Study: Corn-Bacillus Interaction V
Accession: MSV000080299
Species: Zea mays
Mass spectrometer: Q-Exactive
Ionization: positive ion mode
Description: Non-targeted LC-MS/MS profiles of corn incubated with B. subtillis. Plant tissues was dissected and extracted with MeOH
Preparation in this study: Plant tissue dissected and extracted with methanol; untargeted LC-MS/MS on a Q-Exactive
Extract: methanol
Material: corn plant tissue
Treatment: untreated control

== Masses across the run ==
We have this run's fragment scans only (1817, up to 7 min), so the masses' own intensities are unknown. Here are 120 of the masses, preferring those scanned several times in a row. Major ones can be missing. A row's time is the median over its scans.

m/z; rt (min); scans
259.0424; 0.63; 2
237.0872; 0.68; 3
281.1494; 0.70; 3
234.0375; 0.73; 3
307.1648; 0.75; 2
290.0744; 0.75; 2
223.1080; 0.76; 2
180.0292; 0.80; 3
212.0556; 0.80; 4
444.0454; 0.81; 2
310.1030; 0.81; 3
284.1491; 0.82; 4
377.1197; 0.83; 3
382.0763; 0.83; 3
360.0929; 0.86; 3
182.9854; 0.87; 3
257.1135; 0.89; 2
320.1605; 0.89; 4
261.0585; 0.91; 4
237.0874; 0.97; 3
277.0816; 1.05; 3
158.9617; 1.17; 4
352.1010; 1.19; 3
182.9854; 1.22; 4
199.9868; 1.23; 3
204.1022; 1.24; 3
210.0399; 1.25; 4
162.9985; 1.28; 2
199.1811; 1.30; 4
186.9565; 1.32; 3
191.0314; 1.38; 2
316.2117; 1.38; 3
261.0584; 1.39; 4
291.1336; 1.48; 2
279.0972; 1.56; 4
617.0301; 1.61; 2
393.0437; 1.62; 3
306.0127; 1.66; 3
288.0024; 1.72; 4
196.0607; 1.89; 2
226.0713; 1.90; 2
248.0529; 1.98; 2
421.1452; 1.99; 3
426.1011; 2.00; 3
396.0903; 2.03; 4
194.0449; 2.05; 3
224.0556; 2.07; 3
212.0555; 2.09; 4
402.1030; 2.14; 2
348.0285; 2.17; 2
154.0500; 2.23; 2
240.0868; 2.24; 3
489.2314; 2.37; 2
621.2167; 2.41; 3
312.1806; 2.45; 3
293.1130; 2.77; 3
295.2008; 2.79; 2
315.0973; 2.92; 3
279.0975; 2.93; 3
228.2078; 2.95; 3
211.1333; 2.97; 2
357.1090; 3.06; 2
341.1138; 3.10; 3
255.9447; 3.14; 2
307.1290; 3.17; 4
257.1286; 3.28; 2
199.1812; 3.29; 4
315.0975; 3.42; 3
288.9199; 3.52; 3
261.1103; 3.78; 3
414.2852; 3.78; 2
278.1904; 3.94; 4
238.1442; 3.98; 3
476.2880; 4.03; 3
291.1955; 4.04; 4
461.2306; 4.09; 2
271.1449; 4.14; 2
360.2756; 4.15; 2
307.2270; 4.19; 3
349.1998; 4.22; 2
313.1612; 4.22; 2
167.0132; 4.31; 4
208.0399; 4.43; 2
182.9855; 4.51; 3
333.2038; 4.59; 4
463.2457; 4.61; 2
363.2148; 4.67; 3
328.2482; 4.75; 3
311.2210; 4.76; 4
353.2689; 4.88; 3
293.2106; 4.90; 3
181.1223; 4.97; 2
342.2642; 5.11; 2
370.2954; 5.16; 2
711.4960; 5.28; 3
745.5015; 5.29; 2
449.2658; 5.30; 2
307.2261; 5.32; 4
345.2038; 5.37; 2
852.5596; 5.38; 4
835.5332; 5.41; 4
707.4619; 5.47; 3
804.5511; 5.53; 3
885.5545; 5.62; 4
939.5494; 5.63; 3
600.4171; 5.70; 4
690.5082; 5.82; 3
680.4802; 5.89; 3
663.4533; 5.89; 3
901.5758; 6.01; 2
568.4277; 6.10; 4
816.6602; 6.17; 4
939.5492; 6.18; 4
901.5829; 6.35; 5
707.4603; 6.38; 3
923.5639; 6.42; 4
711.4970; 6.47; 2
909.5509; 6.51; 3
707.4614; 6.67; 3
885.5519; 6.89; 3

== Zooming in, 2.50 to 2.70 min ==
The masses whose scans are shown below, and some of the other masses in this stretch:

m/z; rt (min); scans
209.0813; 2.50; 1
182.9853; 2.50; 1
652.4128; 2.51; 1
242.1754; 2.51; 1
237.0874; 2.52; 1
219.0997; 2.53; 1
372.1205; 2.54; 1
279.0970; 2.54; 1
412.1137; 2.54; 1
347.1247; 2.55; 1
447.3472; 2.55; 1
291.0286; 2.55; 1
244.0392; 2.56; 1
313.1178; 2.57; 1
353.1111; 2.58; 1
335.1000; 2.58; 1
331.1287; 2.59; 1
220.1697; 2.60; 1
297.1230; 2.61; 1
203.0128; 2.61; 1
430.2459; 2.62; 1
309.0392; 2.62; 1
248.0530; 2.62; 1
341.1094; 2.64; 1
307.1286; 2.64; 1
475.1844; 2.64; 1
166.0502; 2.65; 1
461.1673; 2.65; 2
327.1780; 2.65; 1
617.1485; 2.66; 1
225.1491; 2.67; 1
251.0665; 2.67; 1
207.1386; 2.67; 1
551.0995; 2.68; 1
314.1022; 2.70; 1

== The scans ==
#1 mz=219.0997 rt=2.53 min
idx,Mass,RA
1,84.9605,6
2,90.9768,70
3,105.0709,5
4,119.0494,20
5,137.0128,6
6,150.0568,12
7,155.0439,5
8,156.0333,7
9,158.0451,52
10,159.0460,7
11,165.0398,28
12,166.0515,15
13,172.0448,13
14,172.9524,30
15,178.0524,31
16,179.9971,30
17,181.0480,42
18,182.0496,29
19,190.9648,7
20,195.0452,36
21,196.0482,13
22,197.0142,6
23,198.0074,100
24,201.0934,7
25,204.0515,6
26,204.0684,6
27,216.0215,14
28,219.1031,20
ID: Tentative composition C11H16NaO3+. Another ion of the same compound would help confirm this. Some main peaks are unassigned, so the spectrum may be mixed.

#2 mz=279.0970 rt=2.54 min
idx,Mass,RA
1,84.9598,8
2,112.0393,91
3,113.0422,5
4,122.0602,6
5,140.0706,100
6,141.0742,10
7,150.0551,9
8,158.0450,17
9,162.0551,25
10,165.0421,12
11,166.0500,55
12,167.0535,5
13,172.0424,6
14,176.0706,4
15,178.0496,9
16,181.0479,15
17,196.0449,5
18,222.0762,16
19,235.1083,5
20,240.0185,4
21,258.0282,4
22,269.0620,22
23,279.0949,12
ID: Small ions: 122.0602 C7H8NO+, 112.0393 C5H6NO2+. Candidate ion formulas, none certain: C13H15N2O5+ 0.27. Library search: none.

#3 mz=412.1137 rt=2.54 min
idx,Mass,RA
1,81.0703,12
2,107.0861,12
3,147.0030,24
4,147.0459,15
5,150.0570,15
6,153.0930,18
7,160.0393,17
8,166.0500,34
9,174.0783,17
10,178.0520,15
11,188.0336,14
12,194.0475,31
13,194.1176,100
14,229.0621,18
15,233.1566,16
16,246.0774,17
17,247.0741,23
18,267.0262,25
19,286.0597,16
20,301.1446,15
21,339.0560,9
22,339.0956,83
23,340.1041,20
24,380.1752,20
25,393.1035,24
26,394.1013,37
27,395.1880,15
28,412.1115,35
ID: Formula C18H19F2N3O4S ([M+H]+), rings plus double bonds: 10. No structure assigned.
Peak assignments:
m/z 81.0703 C6H9+
m/z 147.0459 C6H8FO3+
m/z 150.0570 C5H9FNO3+
m/z 153.0930 C6H14FO3+
m/z 160.0393 C9H6NO2+
m/z 174.0783 C10H10N2O+•
m/z 178.0520 C6H9FNO4+
m/z 194.1176 C11H16NO2+
m/z 233.1566 C15H20FN+•
m/z 246.0774 C13H12NO4+
m/z 286.0597 C12H12F2N2O2S+•
m/z 339.0956 C16H17F2N2O2S+ (loss of C2H3NO2)
m/z 340.1041 C16H18F2N2O2S+•
m/z 394.1013 C18H18F2N3O3S+ (loss of H2O)
m/z 412.1115 C18H20F2N3O4S+ (precursor)

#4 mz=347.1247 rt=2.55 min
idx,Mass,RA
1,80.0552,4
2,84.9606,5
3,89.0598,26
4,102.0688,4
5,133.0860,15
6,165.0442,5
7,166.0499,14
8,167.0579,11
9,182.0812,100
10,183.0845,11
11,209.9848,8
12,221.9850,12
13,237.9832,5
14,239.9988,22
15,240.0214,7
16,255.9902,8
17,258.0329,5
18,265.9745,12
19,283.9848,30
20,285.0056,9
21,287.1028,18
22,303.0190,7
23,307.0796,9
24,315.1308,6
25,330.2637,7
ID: C17H19N2O6+; most likely C17H18N2O6 as [M+H]+. No structure assigned. This scan alone may not settle the call. Estimated probability 0.76.
Peak assignments:
m/z 89.0598 C4H9O2+
m/z 133.0860 C6H13O3+
m/z 166.0499 C8H8NO3+
m/z 167.0579 C8H9NO3+•
m/z 182.0812 C9H12NO3+
m/z 287.1028 C15H15N2O4+ (loss of C2H4O2)

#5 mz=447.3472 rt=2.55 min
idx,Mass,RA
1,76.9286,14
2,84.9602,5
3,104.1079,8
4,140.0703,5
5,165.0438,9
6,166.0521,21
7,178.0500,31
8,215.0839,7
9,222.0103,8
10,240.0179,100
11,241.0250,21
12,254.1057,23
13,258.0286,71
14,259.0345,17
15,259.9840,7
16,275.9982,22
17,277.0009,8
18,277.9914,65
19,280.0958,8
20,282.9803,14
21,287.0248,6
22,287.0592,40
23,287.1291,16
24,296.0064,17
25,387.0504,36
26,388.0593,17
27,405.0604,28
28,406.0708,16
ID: Tentative composition C28H47O4+. This scan alone may not settle the call. Some main peaks are unassigned, so the spectrum may be mixed.

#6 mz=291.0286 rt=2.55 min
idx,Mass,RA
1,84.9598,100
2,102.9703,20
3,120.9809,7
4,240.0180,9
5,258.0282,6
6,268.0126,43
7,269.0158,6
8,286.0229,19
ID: Reads as calcium adduct ion (CaC11H11N2O5+). Estimated probability 0.65.

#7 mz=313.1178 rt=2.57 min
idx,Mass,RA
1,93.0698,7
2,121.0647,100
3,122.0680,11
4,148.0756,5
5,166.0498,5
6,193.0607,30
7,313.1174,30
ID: C17H17N2O4+; most likely C17H16N2O4 as [M+H]+. No structure assigned. This scan alone may not settle the call. Estimated probability 0.79.
Peak assignments:
m/z 93.0698 C7H9+
m/z 121.0647 C8H9O+
m/z 148.0756 C9H10NO+
m/z 166.0498 C8H8NO3+
m/z 193.0607 C9H9N2O3+
m/z 313.1174 C17H17N2O4+ (precursor)
Possible structures (probability):
O=C1COc2cc(C(=O)NC3CCCc4occc43)ccc2N1 as [M+H]+ 0.09
Miraxanthin-III, O=C(O)C1=CC(=CC=NCCc2ccc(O)cc2)CC(C(=O)O)N1 as [M+H-H2O]+ 0.04
O=C(C=Cc1ccc([N+](=O)[O-])cc1)NCCc1ccc(O)cc1 as [M+H]+ 0.03
none of these 0.84

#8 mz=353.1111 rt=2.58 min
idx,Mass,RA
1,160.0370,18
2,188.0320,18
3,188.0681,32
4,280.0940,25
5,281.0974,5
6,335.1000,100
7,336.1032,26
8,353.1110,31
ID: Mass differences fit H2O to 335.1000. Candidate ion formulas, none certain: C17H16F3N2O3+ 0.82. If right, neutral C17H15F3N2O3, [M+H]+. Assuming C17H16F3N2O3+: assigned ions: 335.1000 C17H14F3N2O2+, 280.0940 C15H13F3NO+, 188.0681 C9H9F3N+, 188.0320 C8H5F3NO+, 160.0370 C7H5F3N+. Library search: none.

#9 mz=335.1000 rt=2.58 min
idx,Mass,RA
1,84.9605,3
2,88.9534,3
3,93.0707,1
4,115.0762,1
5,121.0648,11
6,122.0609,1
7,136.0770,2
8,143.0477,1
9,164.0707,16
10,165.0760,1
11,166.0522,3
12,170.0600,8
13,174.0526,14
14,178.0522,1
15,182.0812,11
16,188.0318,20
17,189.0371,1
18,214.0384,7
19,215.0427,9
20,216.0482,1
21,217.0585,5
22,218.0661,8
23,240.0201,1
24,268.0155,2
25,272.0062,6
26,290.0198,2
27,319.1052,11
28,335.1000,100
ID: Elutes with scan 7, and the two masses fit one molecule, C17H16N2O4, as [M+H]+ there and [M+Na]+ here. So this ion is probably C17H16N2NaO4+.
Peak assignments:
m/z 93.0707 C7H9+
m/z 115.0762 C6H11O2+
m/z 121.0648 C8H9O+
m/z 122.0609 C7H8NO+
m/z 143.0477 C8H8NaO+
m/z 164.0707 C9H10NO2+
m/z 166.0522 C11H6N2+•
m/z 170.0600 C11H8NO+
m/z 174.0526 C8H9NNaO2+
m/z 182.0812 C9H12NO3+
m/z 188.0318 C8H7NNaO3+
m/z 215.0427 C9H8N2NaO3+
m/z 217.0585 C9H10N2NaO3+
m/z 218.0661 C9H11N2NaO3+•
m/z 335.1000 C17H16N2NaO4+ (precursor)

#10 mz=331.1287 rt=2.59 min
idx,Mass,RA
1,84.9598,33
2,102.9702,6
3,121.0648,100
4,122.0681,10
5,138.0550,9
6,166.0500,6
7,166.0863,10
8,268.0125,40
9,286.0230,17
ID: Tentative composition C17H19N2O5+. Estimated probability 0.58.
Peak assignments:
m/z 121.0648 C8H9O+
m/z 138.0550 C7H8NO2+
m/z 166.0500 C8H8NO3+
m/z 166.0863 C9H12NO2+
Possible structures for C17H18N2O5 [M+H]+ (probability):
Miraxanthin-III, O=C(O)C1=CC(=CC=NCCc2ccc(O)cc2)CC(C(=O)O)N1 0.39
NC(CC1=CC(=NCCc2ccc(O)cc2)C(=O)C=C1O)C(=O)O 0.03
none of these 0.58

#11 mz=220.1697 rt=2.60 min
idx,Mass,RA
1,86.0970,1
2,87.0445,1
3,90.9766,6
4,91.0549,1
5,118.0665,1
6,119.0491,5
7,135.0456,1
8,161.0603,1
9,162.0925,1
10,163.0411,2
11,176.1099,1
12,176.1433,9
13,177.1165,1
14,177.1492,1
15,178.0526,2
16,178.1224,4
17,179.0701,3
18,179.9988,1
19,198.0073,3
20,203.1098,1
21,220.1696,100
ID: C14H22NO+; most likely C14H21NO as [M+H]+. No structure assigned.

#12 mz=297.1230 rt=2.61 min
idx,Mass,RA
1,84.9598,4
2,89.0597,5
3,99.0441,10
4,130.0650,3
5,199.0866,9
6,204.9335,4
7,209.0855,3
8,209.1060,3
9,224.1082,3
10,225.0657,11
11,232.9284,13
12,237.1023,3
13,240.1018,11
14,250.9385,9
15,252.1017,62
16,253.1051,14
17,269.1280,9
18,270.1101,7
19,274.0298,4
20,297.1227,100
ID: Likely metal adduct ion. Estimated probability 0.56.

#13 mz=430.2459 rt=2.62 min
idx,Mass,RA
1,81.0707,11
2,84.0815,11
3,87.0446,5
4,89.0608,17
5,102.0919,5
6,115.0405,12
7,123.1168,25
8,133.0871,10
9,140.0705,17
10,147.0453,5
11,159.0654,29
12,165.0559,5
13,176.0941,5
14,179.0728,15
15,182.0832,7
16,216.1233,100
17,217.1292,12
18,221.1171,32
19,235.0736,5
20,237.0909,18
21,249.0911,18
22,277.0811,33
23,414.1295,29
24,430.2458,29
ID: Tentative composition C21H36NO8+. This scan alone may not settle the call. Estimated probability 0.71.
Peak assignments:
m/z 81.0707 C6H9+
m/z 84.0815 C5H10N+
m/z 87.0446 C4H7O2+
m/z 102.0919 C5H12NO+
m/z 123.1168 C9H15+
m/z 140.0705 C7H10NO2+
m/z 159.0654 C7H11O4+
m/z 179.0728 C13H9N+•
m/z 216.1233 C10H18NO4+
m/z 221.1171 C13H17O3+
m/z 430.2458 C21H36NO8+ (precursor)
Possible structures for C21H35NO8 [M+H]+ (probability):
COC(=O)CCC(=O)OCCN1C(C)(C)CC(OC(=O)CCC(=O)OC)CC1(C)C 0.40
none of these 0.60

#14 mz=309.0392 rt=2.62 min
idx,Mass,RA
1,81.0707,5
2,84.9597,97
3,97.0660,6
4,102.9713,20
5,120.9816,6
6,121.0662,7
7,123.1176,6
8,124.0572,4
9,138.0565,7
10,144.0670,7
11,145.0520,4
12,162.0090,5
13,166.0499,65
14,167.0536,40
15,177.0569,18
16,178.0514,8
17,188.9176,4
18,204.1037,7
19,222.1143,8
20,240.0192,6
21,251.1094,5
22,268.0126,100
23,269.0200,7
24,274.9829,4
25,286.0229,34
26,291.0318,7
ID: Tentative composition C17H9O6+. May be an in-source fragment. Some main peaks are unassigned, so the spectrum may be mixed.

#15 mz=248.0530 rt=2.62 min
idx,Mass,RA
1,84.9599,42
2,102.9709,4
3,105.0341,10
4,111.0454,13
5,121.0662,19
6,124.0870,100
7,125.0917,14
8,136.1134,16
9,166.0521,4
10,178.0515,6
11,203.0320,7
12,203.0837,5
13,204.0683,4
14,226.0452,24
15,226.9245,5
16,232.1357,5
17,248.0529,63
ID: The ion is C10H11NNaO5+. Another ion of the same compound would help confirm this. Some main peaks are unassigned, so the spectrum may be mixed.

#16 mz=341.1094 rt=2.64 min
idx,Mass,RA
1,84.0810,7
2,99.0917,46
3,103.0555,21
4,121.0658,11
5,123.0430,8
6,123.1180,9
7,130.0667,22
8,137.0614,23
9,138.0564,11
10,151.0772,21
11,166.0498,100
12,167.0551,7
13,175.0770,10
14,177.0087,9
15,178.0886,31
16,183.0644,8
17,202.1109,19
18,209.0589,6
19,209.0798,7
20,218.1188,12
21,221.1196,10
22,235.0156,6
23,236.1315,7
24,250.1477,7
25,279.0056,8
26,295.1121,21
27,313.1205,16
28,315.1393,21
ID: Small ions: 99.0917 C5H11N2+, 84.0810 C5H10N+. No confident formula. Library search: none.

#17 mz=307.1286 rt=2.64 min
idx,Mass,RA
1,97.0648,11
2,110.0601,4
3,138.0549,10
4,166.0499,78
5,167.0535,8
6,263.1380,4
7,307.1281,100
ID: Candidate ion formulas, none certain: C15H19N2O5+ 0.68. If right, neutral C15H18N2O5, [M+H]+. Assuming C15H19N2O5+: fragment formulas: 263.1380 C14H19N2O3+, 166.0499 C8H8NO3+, 138.0549 C7H8NO2+, 110.0601 C6H8NO+, 97.0648 C6H9O+. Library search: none.

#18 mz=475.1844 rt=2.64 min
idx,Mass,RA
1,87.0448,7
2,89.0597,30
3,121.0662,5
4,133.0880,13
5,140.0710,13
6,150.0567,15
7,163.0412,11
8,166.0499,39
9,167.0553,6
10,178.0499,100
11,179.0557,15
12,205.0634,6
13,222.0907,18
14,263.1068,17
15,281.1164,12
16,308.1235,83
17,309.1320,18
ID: Small ions: 140.0710 C7H10NO2+, 89.0597 C4H9O2+, 87.0448 C4H7O2+. Possible markers: 89.0597 (polyethylene glycol unit). No confident formula. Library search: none.

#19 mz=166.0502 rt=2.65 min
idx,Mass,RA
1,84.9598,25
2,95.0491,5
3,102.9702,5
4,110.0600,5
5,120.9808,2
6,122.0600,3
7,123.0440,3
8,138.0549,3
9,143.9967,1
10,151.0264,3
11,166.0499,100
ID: Reads as calcium adduct ion (CaC2H12N3O3+). Estimated probability 0.59.

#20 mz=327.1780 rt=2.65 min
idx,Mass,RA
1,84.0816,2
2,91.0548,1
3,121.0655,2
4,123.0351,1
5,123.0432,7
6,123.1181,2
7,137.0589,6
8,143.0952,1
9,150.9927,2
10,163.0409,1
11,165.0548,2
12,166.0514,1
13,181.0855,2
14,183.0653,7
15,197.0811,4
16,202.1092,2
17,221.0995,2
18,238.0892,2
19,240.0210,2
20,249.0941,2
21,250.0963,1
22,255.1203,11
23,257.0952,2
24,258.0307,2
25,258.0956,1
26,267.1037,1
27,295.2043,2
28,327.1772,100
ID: Small ions: 121.0655 C8H9O+, 91.0548 C7H7+, 84.0816 C5H10N+. No confident formula. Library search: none.

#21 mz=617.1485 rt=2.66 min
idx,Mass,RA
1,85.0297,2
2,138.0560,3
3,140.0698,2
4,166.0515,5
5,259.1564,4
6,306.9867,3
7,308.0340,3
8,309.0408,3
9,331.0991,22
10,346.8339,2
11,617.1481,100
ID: [M+Na]+ of C27H30O15; a weak lead is kaempferol-3-O-rutinoside, CC1OC(OCC2OC(Oc3c(-c4ccc(O)cc4)oc4cc(O)cc(O)c4c3=O)C(O)C(O)C2O)C(O)C(O)C1O or something close to it. This scan alone may not settle the call. Estimated probability 0.55.
Peak assignments:
m/z 309.0408 C17H9O6+
m/z 331.0991 C12H20NaO9+
m/z 617.1481 C27H30NaO15+ (precursor)
Possible structures for C27H30O15 [M+Na]+ (probability):
kaempferol-3-O-rutinoside, CC1OC(OCC2OC(Oc3c(-c4ccc(O)cc4)oc4cc(O)cc(O)c4c3=O)C(O)C(O)C2O)C(O)C(O)C1O 0.31
CC1OC(OC2C(Oc3c(-c4ccc(O)c(O)c4)oc4cccc(O)c4c3=O)OC(CO)C(O)C2O)C(O)C(O)C1O 0.06
Datiscetin-3-O-rutinoside, CC1OC(OCC2OC(Oc3c(-c4ccccc4O)oc4cc(O)cc(O)c4c3=O)C(O)C(O)C2O)C(O)C(O)C1O 0.04
CC1OC(OCC2OC(Oc3c(-c4ccc(O)c(O)c4)oc4cccc(O)c4c3=O)C(O)C(O)C2O)C(O)C(O)C1O 0.03
Kaempferol-7-O-neohesperidoside, CC1OC(OC2C(Oc3c(-c4ccc(O)cc4)oc4cc(O)cc(O)c4c3=O)OC(CO)C(O)C2O)C(O)C(O)C1O 0.03
none of these 0.53

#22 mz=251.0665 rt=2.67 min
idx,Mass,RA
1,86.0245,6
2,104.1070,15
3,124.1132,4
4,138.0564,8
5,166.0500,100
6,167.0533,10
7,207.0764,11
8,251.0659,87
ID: Mass differences fit CO2 to 207.0764. Candidate ion formulas, none certain: C11H11N2O5+ 0.51. If right, neutral C11H10N2O5, [M+H]+. Assuming C11H11N2O5+: assigned ions: 207.0764 C10H11N2O3+, 166.0500 C8H8NO3+, 86.0245 C3H4NO2+. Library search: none.

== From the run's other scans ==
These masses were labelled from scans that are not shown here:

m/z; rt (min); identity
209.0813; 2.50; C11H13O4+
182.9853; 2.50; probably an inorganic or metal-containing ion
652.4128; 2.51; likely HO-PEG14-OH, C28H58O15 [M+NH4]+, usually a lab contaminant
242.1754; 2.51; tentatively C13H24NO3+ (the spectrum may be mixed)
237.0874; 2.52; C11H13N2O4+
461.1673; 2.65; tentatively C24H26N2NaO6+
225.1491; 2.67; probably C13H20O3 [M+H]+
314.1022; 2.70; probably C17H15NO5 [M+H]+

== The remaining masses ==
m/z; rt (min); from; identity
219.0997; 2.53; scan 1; tentatively C11H16NaO3+ (the spectrum may be mixed)
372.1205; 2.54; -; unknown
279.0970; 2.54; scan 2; unknown
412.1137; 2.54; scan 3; probably C18H19F2N3O4S [M+H]+
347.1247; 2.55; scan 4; probably C17H18N2O6 [M+H]+
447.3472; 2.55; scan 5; tentatively C28H47O4+ (the spectrum may be mixed)
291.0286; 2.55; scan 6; probably a calcium adduct ion
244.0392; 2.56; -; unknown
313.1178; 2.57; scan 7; probably C17H16N2O4 [M+H]+
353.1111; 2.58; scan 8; unknown
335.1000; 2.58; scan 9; probably C17H16N2O4 [M+Na]+
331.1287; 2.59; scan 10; tentatively C17H19N2O5+
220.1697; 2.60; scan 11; probably C14H21NO [M+H]+
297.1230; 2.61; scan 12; probably a metal adduct ion
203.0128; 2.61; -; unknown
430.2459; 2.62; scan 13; tentatively C21H36NO8+
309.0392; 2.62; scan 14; tentatively C17H9O6+ (the spectrum may be mixed)
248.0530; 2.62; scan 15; probably C10H11NNaO5+ (the spectrum may be mixed)
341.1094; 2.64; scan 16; unknown
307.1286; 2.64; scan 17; unknown
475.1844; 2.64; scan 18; unknown
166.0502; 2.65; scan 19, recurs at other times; probably a calcium adduct ion (perhaps background, or a peak's tail)
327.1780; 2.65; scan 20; unknown
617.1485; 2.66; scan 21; tentatively kaempferol-3-O-rutinoside or an isomer, C27H30O15 [M+Na]+
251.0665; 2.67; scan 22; unknown
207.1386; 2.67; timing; probably [M+H-H2O]+ of the molecule that gives 225.1491 (C13H20O3)
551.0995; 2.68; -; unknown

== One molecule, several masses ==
- At 2.67 min, 2 masses probably come from one molecule, C13H20O3: 225.1491 [M+H]+ and 207.1386 [M+H-H2O]+.